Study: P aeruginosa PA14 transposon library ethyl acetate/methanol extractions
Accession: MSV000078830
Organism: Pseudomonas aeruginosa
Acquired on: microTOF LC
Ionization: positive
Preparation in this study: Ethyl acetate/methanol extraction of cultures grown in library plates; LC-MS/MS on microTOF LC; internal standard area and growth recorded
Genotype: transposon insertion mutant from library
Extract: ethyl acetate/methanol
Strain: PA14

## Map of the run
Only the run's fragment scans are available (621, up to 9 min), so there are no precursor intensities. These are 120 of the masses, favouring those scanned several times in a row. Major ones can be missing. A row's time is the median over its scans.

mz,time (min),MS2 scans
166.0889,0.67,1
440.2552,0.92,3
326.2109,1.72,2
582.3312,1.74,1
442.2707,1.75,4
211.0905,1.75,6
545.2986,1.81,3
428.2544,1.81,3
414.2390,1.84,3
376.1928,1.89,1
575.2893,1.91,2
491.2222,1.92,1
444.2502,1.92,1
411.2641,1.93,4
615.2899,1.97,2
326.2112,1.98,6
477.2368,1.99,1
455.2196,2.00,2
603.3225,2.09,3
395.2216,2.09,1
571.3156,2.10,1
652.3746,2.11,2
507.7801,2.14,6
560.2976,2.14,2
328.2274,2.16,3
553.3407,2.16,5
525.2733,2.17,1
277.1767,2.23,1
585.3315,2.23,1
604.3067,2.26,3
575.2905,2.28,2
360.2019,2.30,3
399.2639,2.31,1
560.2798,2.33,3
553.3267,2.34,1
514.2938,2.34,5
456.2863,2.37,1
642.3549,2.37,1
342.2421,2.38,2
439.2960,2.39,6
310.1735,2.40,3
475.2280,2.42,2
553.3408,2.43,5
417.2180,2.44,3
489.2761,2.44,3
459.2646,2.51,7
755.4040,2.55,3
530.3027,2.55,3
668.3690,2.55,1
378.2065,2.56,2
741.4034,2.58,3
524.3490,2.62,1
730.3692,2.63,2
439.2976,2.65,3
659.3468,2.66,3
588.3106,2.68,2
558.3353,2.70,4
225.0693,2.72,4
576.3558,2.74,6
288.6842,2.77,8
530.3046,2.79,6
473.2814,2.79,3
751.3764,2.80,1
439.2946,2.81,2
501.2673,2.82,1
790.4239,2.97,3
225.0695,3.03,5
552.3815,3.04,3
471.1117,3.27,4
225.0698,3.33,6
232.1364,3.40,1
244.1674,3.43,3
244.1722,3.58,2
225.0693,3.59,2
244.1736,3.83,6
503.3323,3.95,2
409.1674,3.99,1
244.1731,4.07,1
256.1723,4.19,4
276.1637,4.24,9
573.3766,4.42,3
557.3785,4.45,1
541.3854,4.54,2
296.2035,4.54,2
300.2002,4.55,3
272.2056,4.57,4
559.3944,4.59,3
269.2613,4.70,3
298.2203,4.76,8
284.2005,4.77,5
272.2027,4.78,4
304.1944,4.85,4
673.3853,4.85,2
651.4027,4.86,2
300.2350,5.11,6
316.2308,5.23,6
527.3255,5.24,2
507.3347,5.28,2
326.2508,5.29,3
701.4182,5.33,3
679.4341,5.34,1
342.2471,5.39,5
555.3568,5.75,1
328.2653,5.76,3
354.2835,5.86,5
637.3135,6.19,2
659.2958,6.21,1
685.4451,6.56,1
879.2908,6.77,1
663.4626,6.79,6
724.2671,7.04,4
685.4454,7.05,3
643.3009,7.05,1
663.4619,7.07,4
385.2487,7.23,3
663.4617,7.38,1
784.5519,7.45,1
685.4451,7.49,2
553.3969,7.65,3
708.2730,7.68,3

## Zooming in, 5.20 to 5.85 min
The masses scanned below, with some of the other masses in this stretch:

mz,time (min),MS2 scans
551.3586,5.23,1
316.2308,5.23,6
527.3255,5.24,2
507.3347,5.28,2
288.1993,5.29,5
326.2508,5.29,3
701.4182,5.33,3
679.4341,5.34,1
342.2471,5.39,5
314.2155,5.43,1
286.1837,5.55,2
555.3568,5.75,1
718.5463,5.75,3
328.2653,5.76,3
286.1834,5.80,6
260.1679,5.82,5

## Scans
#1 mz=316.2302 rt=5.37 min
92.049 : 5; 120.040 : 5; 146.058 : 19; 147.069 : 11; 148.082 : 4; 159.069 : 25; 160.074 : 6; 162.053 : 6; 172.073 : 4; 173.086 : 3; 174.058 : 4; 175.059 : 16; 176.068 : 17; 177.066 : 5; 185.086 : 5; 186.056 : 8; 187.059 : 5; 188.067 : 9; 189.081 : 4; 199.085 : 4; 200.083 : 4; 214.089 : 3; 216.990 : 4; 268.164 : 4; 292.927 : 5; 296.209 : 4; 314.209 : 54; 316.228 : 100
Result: Tentative composition C20H30NO2+. This scan alone may not settle the call.

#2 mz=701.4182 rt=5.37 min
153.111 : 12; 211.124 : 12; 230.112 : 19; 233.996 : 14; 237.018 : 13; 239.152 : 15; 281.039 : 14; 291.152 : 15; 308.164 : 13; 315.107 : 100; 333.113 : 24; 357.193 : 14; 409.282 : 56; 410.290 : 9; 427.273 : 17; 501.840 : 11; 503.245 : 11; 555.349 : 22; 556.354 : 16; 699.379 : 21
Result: Tentative composition C34H62NaO13+. This scan alone may not settle the call.
Annotated peaks:
- m/z 555.349 C28H52NaO9+ (C6H10O4 lost)
- m/z 427.273 C23H39O7+
- m/z 409.282 C20H41O8+
- m/z 357.193 C18H29O7+

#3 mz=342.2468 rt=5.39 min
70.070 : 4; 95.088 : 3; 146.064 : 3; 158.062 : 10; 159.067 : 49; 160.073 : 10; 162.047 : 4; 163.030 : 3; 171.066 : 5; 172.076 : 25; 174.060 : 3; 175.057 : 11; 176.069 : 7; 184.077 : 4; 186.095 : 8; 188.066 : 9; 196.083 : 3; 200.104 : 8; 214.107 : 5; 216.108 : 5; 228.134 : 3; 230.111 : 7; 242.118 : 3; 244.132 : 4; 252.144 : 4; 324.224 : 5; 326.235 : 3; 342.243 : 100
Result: Tentative composition C22H32NO2+. This scan alone may not settle the call.

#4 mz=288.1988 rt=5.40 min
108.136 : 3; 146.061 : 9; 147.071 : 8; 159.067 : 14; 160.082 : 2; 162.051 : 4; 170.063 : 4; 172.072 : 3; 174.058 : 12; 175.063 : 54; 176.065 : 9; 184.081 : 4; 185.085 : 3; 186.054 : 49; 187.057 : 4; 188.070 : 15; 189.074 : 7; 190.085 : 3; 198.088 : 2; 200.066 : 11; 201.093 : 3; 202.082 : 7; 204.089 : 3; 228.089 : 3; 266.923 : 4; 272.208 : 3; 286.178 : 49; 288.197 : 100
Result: Probably not a sample metabolite as such: calcium adduct ion, CaC17H30N+.

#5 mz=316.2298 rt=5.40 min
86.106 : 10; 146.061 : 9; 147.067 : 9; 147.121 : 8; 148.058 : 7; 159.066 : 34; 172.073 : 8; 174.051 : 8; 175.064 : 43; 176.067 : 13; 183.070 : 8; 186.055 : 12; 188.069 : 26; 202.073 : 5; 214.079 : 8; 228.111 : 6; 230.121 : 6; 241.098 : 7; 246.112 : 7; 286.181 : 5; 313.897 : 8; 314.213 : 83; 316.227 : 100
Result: Ion C20H30NO2+, likely [M+H]+ of C20H29NO2; structure open. This scan alone may not settle the call.
Annotated peaks:
- m/z 316.227 C20H30NO2+ (precursor)
- m/z 286.181 C18H24NO2+ (C2H6 lost)
- m/z 188.069 C11H10NO2+ (C9H20 lost)
- m/z 146.061 C9H8NO+ (C11H22O lost)
Possible structures for C20H29NO2 [M+H]+ (probability):
- 1-hydroxy-2-undecylquinolin-4-one, CCCCCCCCCCCc1cc(=O)c2ccccc2n1O 0.29
- 3-hydroxy-2-undecyl-1H-quinolin-4-one, CCCCCCCCCCCc1[nH]c2ccccc2c(=O)c1O 0.04
- other 0.67

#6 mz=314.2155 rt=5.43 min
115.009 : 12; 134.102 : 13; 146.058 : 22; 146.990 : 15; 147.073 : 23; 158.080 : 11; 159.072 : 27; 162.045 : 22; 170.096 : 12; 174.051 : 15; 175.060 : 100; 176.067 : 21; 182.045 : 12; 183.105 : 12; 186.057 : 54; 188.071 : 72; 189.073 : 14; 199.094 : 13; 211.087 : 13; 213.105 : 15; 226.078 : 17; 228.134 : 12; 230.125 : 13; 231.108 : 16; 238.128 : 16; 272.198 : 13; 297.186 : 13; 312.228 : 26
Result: Tentative composition C20H28NO2+. This scan alone may not settle the call. Much of the strong signal is not assigned to this ion.

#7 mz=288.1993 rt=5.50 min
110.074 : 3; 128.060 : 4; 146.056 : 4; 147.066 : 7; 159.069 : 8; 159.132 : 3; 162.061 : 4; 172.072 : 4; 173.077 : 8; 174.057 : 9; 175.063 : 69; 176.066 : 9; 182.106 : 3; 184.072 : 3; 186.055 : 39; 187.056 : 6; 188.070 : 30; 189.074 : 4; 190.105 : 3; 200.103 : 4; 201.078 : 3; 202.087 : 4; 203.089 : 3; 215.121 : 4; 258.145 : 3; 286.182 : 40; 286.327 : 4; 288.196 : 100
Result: Ion formula C18H26NO2+; adduct and structure open.

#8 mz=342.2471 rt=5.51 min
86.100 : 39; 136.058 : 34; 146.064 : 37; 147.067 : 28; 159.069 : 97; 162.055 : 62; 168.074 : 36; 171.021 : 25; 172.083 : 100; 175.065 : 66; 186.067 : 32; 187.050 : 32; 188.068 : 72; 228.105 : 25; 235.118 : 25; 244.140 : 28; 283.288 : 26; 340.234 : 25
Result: Tentative composition C22H32NO2+. This scan alone may not settle the call.

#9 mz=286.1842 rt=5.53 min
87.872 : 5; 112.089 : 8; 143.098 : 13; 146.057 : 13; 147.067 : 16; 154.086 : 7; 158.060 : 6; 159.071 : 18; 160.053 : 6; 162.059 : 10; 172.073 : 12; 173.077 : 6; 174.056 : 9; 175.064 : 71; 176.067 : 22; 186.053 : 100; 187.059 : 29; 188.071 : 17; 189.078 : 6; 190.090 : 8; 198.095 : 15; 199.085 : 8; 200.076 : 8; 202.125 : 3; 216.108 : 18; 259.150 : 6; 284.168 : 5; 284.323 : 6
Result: Ion C18H24NO2+, likely [M+H]+ of C18H23NO2; structure open. This scan alone may not settle the call.
Annotated peaks:
- m/z 188.071 C11H10NO2+ (C7H14 lost)
- m/z 186.053 C11H8NO2+ (C7H16 lost)
- m/z 174.056 C10H8NO2+ (C8H16 lost)
- m/z 158.060 C10H8NO+ (C8H16O lost)
- m/z 154.086 C8H12NO2+ (C10H12 lost)
Possible structures for C18H23NO2 [M+H]+ (probability):
- 1-hydroxy-2-(non-1-en-1-yl)quinolin-4-one, CCCCCCCC=Cc1cc(=O)c2ccccc2n1O 0.27
- CCCCCCCC=Cc1[nH]c2ccccc2c(=O)c1O (in silico) 0.05
- other 0.68

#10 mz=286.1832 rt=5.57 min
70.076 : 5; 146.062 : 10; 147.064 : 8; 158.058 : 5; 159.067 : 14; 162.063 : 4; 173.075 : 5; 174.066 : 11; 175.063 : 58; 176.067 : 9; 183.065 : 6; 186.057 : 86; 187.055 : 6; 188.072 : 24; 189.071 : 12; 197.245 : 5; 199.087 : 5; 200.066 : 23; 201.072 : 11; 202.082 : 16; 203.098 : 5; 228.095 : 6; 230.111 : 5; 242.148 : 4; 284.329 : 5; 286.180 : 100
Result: Ion C18H24NO2+, likely [M+H]+ of C18H23NO2; structure open.

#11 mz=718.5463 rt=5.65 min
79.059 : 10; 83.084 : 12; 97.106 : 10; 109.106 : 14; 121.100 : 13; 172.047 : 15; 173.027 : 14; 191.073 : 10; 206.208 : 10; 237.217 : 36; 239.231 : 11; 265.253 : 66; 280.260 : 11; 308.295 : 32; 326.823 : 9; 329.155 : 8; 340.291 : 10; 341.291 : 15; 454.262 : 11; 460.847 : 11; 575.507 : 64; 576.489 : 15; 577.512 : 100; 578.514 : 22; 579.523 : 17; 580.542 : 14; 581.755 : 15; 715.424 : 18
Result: Ion C39H77NO8P+, likely [M+H]+ of C39H76NO8P; structure open. This scan alone may not settle the call.
Annotated peaks:
- m/z 575.507 C37H67O4+
- m/z 454.262 C20H41NO8P+
- m/z 308.295 C20H38NO+
- m/z 265.253 C18H33O+
- m/z 121.100 C9H13+
- m/z 83.084 C6H11+

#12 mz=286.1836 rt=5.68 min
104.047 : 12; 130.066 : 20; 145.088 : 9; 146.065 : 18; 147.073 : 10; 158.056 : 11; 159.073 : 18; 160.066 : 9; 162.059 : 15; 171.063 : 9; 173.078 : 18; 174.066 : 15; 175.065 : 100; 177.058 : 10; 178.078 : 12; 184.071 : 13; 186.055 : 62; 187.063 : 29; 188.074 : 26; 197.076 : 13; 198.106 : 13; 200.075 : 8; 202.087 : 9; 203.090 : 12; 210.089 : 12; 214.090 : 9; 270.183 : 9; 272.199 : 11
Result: Tentative composition C18H24NO2+.
Annotated peaks:
- m/z 202.087 C12H12NO2+ (C6H12 lost)
- m/z 186.055 C11H8NO2+ (C7H16 lost)
- m/z 130.066 C9H8N+ (C9H16O2 lost)
Possible structures for C18H23NO2 [M+H]+ (probability):
- 1-hydroxy-2-(non-1-en-1-yl)quinolin-4-one, CCCCCCCC=Cc1cc(=O)c2ccccc2n1O 0.38
- other 0.62

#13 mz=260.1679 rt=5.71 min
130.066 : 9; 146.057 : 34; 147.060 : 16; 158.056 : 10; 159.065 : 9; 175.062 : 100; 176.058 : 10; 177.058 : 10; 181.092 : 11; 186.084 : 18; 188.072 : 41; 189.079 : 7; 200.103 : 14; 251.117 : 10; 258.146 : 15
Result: [M+H]+ of C16H21NO2; best candidate, uncertain: 2-heptyl-3-hydroxy-4(1H)-Quinolone, CCCCCCCc1nc2ccccc2c(O)c1O.
Annotated peaks:
- m/z 188.072 C11H10NO2+ (C5H12 lost)
- m/z 130.066 C9H8N+ (C7H14O2 lost)
Possible structures for C16H21NO2 [M+H]+ (probability):
- 2-heptyl-3-hydroxy-4(1H)-Quinolone, CCCCCCCc1nc2ccccc2c(O)c1O 0.61
- other 0.39

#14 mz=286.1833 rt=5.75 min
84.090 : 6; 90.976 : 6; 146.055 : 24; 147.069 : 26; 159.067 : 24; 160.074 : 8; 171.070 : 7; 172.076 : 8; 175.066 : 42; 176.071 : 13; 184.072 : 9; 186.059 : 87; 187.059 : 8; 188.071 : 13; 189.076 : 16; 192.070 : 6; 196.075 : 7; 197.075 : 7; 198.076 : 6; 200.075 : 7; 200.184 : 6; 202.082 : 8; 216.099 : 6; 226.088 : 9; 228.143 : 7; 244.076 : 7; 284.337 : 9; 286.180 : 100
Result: Tentative composition C18H24NO2+. This scan alone may not settle the call.

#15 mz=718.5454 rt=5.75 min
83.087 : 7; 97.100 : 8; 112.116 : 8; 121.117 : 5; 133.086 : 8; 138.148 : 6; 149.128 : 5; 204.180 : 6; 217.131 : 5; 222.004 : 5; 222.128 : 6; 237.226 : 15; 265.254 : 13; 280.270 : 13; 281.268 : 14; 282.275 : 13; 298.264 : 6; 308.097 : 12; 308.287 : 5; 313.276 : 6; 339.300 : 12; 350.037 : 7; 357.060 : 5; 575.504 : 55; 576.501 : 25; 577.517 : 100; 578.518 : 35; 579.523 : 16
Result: Tentative composition C39H77NO8P+. Class: Glycerophospholipids.
Annotated peaks:
- m/z 577.517 C37H69O4+ (C2H8NO4P lost)
- m/z 576.501 C36H66NO4+
- m/z 575.504 C37H67O4+
- m/z 265.254 C18H33O+
- m/z 97.100 C7H13+
- m/z 83.087 C6H11+

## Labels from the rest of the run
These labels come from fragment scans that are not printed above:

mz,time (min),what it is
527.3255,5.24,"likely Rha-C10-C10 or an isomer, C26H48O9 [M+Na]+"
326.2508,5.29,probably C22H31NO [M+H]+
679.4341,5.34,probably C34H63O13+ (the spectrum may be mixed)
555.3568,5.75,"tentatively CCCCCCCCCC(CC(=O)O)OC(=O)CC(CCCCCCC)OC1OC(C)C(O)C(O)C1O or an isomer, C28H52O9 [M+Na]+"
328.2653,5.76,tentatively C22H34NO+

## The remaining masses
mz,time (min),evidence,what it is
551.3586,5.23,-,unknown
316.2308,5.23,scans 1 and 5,probably C20H29NO2 [M+H]+
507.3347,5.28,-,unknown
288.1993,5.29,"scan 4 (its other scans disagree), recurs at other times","probably a calcium adduct ion (perhaps background, or a peak's tail)"
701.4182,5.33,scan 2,tentatively C34H62NaO13+
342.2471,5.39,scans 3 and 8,tentatively C22H32NO2+
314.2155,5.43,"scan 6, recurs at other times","tentatively C20H28NO2+ (the spectrum may be mixed) (perhaps background, or a peak's tail)"
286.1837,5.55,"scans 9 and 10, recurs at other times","probably C18H23NO2 [M+H]+ (perhaps background, or a peak's tail)"
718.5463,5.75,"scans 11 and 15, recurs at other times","probably C39H76NO8P [M+H]+ (perhaps background, or a peak's tail)"
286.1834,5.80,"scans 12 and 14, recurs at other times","tentatively C18H24NO2+ (perhaps background, or a peak's tail)"
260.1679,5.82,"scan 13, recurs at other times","tentatively 2-heptyl-3-hydroxy-4(1H)-Quinolone, C16H21NO2 [M+H]+ (perhaps background, or a peak's tail)"